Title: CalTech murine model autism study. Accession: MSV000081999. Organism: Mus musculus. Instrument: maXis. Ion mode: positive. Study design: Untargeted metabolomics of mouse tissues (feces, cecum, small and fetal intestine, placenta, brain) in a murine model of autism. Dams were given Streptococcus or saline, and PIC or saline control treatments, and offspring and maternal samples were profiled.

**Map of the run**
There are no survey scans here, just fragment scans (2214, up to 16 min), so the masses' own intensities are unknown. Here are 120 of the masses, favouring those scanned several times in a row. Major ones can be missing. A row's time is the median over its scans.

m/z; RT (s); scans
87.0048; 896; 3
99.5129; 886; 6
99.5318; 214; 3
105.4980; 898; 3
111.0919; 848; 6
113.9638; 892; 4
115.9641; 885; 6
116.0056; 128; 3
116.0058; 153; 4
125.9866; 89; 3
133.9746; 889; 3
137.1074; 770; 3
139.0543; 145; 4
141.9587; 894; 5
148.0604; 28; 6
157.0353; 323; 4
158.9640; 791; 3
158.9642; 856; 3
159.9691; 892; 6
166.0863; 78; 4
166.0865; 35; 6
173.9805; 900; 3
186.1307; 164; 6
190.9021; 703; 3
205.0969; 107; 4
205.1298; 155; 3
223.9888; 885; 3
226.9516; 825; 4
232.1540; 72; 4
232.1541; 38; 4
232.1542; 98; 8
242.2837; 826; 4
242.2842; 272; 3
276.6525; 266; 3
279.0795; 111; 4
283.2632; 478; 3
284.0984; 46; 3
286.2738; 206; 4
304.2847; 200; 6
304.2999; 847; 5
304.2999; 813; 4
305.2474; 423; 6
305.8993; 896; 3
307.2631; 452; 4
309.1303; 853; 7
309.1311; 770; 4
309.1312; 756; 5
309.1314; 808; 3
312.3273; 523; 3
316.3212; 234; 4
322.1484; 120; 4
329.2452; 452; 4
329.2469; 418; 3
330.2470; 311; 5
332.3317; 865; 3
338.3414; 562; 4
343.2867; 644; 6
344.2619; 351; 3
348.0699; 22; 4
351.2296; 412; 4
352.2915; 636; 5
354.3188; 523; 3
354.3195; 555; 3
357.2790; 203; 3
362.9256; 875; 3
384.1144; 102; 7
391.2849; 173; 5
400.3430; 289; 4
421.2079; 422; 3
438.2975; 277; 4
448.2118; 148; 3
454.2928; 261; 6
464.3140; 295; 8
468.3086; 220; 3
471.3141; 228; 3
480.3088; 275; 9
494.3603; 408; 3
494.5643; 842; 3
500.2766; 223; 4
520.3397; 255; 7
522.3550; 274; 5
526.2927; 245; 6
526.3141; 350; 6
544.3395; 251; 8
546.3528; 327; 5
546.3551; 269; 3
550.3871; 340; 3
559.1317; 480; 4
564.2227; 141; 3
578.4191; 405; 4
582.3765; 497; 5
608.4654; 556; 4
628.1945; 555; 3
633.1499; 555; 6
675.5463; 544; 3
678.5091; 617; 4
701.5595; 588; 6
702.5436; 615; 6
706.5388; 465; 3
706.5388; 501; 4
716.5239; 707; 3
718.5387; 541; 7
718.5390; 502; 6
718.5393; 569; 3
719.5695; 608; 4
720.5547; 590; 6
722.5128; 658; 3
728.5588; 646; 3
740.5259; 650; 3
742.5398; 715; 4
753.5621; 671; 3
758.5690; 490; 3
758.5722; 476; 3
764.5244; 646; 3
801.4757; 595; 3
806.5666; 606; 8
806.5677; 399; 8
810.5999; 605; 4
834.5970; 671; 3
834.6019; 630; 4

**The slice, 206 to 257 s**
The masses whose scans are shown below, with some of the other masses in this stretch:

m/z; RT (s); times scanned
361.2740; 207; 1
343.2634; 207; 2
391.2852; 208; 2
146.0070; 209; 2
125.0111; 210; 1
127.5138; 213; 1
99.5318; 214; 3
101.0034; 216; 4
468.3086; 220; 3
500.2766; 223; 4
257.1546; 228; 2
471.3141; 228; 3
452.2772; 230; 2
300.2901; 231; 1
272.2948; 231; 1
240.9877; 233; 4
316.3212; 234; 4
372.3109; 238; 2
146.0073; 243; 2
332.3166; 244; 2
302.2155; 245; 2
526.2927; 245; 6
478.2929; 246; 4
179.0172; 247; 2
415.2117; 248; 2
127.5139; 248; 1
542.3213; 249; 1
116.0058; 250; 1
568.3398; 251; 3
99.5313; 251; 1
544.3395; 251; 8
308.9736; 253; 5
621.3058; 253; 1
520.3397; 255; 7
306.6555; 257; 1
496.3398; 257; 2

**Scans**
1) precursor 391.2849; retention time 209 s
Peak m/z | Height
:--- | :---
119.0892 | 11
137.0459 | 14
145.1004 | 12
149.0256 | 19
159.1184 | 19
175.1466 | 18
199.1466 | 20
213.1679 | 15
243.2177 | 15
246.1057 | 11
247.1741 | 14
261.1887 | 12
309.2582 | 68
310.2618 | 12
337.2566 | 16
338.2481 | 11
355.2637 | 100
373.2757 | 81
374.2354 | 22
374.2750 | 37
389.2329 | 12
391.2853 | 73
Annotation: Ion formula C24H39O4+; adduct and structure open. Confidence 1.00. Class: Steroids and steroid derivatives.
Possible structures for C24H38O4 [M+H]+ (probability):
- 12-Ketolithocholic acid, CC(CCC(=O)O)C1CCC2C3CCC4CC(O)CCC4(C)C3CC(=O)C12C, p=0.07
- 3beta-Hydroxy-11-oxo-5beta-cholan-24-oic Acid, CC(CCC(=O)O)C1CCC2C3CCC4CC(O)CCC4(C)C3C(=O)CC12C, p=0.06
- 3a,7k-chenodeoxy-cholic-acid, CC(CCC(=O)O)C1CCC2C3C(=O)CC4CC(O)CCC4(C)C3CCC12C, p=0.03
- other, p=0.84

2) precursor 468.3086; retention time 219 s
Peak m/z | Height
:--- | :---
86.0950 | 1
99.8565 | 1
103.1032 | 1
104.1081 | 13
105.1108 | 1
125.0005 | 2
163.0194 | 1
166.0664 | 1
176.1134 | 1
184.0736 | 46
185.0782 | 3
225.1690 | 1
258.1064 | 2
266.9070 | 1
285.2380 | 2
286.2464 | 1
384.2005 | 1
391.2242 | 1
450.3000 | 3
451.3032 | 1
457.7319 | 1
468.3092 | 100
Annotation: Fragments are those of a lysophosphatidylcholine. Mass fits LPC 14:0, C22H46NO7P, as [M+H]+.

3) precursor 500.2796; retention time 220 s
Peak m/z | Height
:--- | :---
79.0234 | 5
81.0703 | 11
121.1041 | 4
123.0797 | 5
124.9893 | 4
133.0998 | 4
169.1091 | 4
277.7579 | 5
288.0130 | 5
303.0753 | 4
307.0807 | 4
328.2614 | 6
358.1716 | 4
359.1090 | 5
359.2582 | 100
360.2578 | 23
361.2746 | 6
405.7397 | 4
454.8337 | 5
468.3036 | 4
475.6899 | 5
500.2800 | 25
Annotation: Lipid: LPE 20:5 (C25H42NO7P, [M+H]+).

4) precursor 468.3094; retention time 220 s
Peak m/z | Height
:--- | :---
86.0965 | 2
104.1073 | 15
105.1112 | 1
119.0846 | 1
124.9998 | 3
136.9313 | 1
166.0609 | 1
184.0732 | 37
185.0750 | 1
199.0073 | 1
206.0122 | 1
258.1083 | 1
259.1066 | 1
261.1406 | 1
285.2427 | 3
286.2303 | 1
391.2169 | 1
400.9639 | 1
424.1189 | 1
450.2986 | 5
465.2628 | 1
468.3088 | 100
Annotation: Fragments are those of a lysophosphatidylcholine. Mass fits LPC 14:0, C22H46NO7P, as [M+H]+.

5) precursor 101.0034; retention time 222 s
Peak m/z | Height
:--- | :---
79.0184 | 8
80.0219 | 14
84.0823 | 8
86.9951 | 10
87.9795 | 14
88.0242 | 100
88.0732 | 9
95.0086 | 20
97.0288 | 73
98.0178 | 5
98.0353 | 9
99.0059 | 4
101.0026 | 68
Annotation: No confident match or formula.

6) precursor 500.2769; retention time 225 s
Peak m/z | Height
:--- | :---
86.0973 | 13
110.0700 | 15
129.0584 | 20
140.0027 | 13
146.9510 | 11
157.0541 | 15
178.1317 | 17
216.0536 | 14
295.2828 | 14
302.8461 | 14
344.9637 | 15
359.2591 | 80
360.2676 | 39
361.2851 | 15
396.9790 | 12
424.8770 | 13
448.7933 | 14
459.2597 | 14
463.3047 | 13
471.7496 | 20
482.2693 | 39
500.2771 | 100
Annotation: [M+H]+ of LPE 20:5, C25H42NO7P (rule-based lipid annotation). The chain is known only by its carbons and double bonds.

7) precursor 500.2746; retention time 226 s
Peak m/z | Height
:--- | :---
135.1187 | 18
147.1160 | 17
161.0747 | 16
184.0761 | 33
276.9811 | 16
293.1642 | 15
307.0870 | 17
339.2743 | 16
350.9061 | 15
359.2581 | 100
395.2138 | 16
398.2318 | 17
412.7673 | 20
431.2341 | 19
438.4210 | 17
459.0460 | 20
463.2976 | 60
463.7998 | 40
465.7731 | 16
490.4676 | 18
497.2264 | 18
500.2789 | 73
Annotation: Ion formula probably C25H43NO7P+. This scan alone may not settle the call. Much of the strong signal is not assigned to this ion.

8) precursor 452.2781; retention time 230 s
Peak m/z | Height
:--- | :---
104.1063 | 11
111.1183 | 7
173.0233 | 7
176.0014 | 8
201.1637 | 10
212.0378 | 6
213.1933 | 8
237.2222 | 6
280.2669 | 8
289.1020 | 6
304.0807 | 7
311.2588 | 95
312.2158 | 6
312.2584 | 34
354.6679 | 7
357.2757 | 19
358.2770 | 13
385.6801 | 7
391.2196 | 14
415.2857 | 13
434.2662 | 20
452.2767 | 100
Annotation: [M+H]+ of LPE 16:1, C21H42NO7P (rule-based lipid annotation).

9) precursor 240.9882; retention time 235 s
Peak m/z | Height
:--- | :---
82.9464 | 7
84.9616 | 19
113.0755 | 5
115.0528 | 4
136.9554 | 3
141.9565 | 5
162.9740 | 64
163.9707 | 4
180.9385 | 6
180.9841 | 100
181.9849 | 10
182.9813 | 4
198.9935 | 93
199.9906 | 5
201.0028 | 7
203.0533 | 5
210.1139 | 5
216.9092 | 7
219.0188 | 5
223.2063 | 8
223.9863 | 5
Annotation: Reads as inorganic or metal-containing ion. Confidence 0.80.

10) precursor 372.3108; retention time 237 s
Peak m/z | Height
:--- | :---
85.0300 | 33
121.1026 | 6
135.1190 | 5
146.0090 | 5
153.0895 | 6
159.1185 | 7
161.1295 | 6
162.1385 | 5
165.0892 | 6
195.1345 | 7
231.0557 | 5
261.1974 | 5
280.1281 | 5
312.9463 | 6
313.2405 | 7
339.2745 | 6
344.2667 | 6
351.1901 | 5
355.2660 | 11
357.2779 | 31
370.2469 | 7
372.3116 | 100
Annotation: Ion formula probably C21H42NO4+. This scan alone may not settle the call.

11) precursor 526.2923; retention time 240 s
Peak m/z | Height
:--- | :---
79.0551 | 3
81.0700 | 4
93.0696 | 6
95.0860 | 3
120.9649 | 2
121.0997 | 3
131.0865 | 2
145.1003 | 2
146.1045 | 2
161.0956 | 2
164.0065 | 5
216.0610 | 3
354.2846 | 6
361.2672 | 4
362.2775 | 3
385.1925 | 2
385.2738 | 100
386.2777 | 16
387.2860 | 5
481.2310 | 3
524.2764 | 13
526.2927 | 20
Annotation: Level 3: LPE 22:6 | C27H44NO7P | [M+H]+. Double-bond position and branching are not determined.

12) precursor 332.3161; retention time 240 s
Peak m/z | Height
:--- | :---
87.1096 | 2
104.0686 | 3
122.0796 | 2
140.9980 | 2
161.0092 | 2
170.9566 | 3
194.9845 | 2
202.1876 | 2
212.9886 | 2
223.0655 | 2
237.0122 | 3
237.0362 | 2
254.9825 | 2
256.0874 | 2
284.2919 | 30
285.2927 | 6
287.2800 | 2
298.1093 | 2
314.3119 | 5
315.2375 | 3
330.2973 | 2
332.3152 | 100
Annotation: Ion formula probably C19H42NO3+.

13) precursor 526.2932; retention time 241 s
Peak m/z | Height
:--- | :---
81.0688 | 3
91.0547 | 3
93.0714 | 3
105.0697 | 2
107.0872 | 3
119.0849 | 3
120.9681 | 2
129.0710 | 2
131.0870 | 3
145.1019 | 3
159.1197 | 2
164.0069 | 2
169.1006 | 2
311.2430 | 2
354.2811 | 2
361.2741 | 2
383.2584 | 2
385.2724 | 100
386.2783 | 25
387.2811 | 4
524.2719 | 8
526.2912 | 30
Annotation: Level 3: LPE 22:6 | C27H44NO7P | [M+H]+.

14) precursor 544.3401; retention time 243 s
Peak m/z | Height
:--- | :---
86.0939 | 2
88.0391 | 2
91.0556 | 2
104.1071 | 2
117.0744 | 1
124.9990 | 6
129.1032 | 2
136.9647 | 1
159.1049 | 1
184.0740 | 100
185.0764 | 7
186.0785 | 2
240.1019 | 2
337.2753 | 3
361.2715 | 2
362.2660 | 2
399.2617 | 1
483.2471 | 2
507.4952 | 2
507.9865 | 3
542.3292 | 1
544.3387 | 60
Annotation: Fragments are those of a lysophosphatidylcholine. Mass fits LPC 20:4, C28H50NO7P, as [M+H]+.

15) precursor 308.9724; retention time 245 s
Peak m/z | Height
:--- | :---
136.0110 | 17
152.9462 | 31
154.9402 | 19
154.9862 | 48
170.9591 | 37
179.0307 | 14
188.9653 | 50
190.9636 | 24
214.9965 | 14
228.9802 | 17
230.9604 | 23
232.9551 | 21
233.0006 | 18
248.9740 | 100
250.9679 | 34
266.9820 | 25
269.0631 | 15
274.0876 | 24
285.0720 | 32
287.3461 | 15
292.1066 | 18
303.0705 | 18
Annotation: Not annotated.

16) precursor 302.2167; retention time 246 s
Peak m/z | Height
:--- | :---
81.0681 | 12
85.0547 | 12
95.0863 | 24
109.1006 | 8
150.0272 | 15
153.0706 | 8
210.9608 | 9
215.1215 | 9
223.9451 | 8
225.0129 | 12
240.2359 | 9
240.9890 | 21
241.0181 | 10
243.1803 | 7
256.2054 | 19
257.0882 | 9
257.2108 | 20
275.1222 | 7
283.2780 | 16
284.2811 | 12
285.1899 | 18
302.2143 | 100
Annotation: Losses from the precursor: NH3 to 285.1899. By mass alone: 95.0863 C7H11+.

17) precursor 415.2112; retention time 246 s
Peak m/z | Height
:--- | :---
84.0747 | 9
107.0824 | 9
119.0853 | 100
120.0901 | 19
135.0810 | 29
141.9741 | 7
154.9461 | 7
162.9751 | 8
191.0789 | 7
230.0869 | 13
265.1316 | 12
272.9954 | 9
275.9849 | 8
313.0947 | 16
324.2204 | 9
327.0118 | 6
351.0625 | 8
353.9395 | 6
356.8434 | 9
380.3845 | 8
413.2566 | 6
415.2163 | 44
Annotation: Ion formula C24H31O6+; adduct and structure open. Confidence 0.90.

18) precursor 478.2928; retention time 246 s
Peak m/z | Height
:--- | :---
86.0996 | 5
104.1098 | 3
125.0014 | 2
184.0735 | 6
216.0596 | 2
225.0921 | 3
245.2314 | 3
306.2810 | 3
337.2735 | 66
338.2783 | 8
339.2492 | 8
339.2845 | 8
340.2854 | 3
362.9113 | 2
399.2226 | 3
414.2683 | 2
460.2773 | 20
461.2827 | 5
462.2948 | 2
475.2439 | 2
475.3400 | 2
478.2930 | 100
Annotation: Ion formula C23H45NO7P+; adduct and structure open. Confidence 0.99. Class: Glycerophospholipids.

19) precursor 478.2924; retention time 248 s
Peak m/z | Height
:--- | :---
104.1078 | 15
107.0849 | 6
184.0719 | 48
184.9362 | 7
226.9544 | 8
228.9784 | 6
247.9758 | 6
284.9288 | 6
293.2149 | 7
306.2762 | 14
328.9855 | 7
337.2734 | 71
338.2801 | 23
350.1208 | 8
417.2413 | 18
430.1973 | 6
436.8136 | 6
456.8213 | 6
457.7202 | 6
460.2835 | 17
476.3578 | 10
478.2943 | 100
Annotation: Losses from the precursor: H2O to 460.2835, C2H8NO4P to 337.2734. Ion formula probably C23H45NO7P+. Confidence 0.85. Class: Glycerophospholipids.

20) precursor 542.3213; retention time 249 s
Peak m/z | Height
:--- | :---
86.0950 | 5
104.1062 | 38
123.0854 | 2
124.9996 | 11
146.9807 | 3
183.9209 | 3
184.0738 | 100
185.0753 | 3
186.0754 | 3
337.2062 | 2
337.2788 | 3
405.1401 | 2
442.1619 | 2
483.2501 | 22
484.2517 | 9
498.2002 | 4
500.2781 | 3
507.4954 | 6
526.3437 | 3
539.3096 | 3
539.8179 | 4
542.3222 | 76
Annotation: Ion formula probably C26H50NNaO7P+. Confidence 0.73. Class: Glycerophospholipids.

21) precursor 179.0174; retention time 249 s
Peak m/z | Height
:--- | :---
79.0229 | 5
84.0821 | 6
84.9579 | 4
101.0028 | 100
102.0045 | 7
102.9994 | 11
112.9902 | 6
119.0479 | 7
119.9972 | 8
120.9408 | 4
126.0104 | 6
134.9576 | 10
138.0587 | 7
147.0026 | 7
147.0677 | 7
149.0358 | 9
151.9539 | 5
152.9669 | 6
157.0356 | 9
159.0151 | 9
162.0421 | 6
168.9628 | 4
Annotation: Ion formula probably C4H12NaO2S2+. This scan alone may not settle the call. Confidence 0.81.

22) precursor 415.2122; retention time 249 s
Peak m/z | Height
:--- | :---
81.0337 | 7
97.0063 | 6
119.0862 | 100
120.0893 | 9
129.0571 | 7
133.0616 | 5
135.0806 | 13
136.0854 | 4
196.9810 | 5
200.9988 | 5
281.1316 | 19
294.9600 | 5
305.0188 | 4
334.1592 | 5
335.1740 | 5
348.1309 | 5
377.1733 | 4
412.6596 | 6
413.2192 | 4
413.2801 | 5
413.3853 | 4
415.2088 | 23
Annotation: C24H31O6+; most likely C24H30O6 as [M+H]+. No structure assigned. Confidence 0.82.

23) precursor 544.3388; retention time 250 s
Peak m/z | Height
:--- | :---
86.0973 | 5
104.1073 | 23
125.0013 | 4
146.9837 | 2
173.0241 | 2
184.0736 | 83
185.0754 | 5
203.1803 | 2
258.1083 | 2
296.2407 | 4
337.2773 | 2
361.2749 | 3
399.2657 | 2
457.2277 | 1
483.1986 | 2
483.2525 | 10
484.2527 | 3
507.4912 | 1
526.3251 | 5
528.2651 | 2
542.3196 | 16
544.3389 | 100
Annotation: Tentatively the lipid LPC 20:4 (C28H50NO7P, [M+H]+). Confidence 0.50.

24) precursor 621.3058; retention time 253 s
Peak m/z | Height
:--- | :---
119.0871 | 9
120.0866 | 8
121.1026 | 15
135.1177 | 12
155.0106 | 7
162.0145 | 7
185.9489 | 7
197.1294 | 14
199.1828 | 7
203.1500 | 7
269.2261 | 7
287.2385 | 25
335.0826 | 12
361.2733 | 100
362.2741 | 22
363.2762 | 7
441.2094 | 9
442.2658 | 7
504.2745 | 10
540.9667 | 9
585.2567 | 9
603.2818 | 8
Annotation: Tentatively the lipid LPI 20:4 (C29H49O12P, [M+H]+). Confidence 0.65.

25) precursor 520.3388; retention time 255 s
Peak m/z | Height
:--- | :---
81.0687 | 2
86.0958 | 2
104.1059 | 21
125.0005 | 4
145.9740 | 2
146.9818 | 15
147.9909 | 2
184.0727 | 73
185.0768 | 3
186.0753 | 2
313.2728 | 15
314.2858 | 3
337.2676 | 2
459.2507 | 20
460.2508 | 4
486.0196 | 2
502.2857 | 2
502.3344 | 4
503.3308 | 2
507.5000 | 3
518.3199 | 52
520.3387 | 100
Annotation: C26H51NO7P+; most likely C26H50NO7P as [M+H]+. No structure assigned. Confidence 0.95. Class: Glycerophospholipids.

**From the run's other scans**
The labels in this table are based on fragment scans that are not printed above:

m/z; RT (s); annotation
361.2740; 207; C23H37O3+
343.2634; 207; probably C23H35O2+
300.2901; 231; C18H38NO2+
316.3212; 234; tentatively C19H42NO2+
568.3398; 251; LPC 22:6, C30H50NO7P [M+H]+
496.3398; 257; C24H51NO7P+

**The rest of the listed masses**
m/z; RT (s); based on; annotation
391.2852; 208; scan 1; C24H39O4+
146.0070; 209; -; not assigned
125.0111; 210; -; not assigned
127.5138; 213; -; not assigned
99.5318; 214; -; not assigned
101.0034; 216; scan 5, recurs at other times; not assigned (perhaps background, or a peak's tail)
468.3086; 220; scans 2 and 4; LPC 14:0, C22H46NO7P [M+H]+
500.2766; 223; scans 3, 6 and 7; LPE 20:5, C25H42NO7P [M+H]+
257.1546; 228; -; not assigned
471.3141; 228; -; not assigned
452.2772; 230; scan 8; LPE 16:1, C21H42NO7P [M+H]+
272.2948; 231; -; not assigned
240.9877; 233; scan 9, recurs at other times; probably an inorganic or metal-containing ion (perhaps background, or a peak's tail)
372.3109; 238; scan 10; tentatively C21H42NO4+
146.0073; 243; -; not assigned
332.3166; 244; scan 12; tentatively C19H42NO3+
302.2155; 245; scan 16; not assigned
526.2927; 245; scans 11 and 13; LPE 22:6, C27H44NO7P [M+H]+
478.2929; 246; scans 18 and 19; C23H45NO7P+
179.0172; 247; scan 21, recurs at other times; tentatively C4H12NaO2S2+ (perhaps background, or a peak's tail)
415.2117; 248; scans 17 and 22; probably C24H30O6 [M+H]+
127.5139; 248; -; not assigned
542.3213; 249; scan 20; tentatively C26H50NNaO7P+
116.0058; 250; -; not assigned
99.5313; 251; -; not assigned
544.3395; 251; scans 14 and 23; LPC 20:4, C28H50NO7P [M+H]+
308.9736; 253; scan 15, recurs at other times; not assigned (perhaps background, or a peak's tail)
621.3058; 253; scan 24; tentatively LPI 20:4, C29H49O12P [M+H]+
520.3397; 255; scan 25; probably C26H50NO7P [M+H]+
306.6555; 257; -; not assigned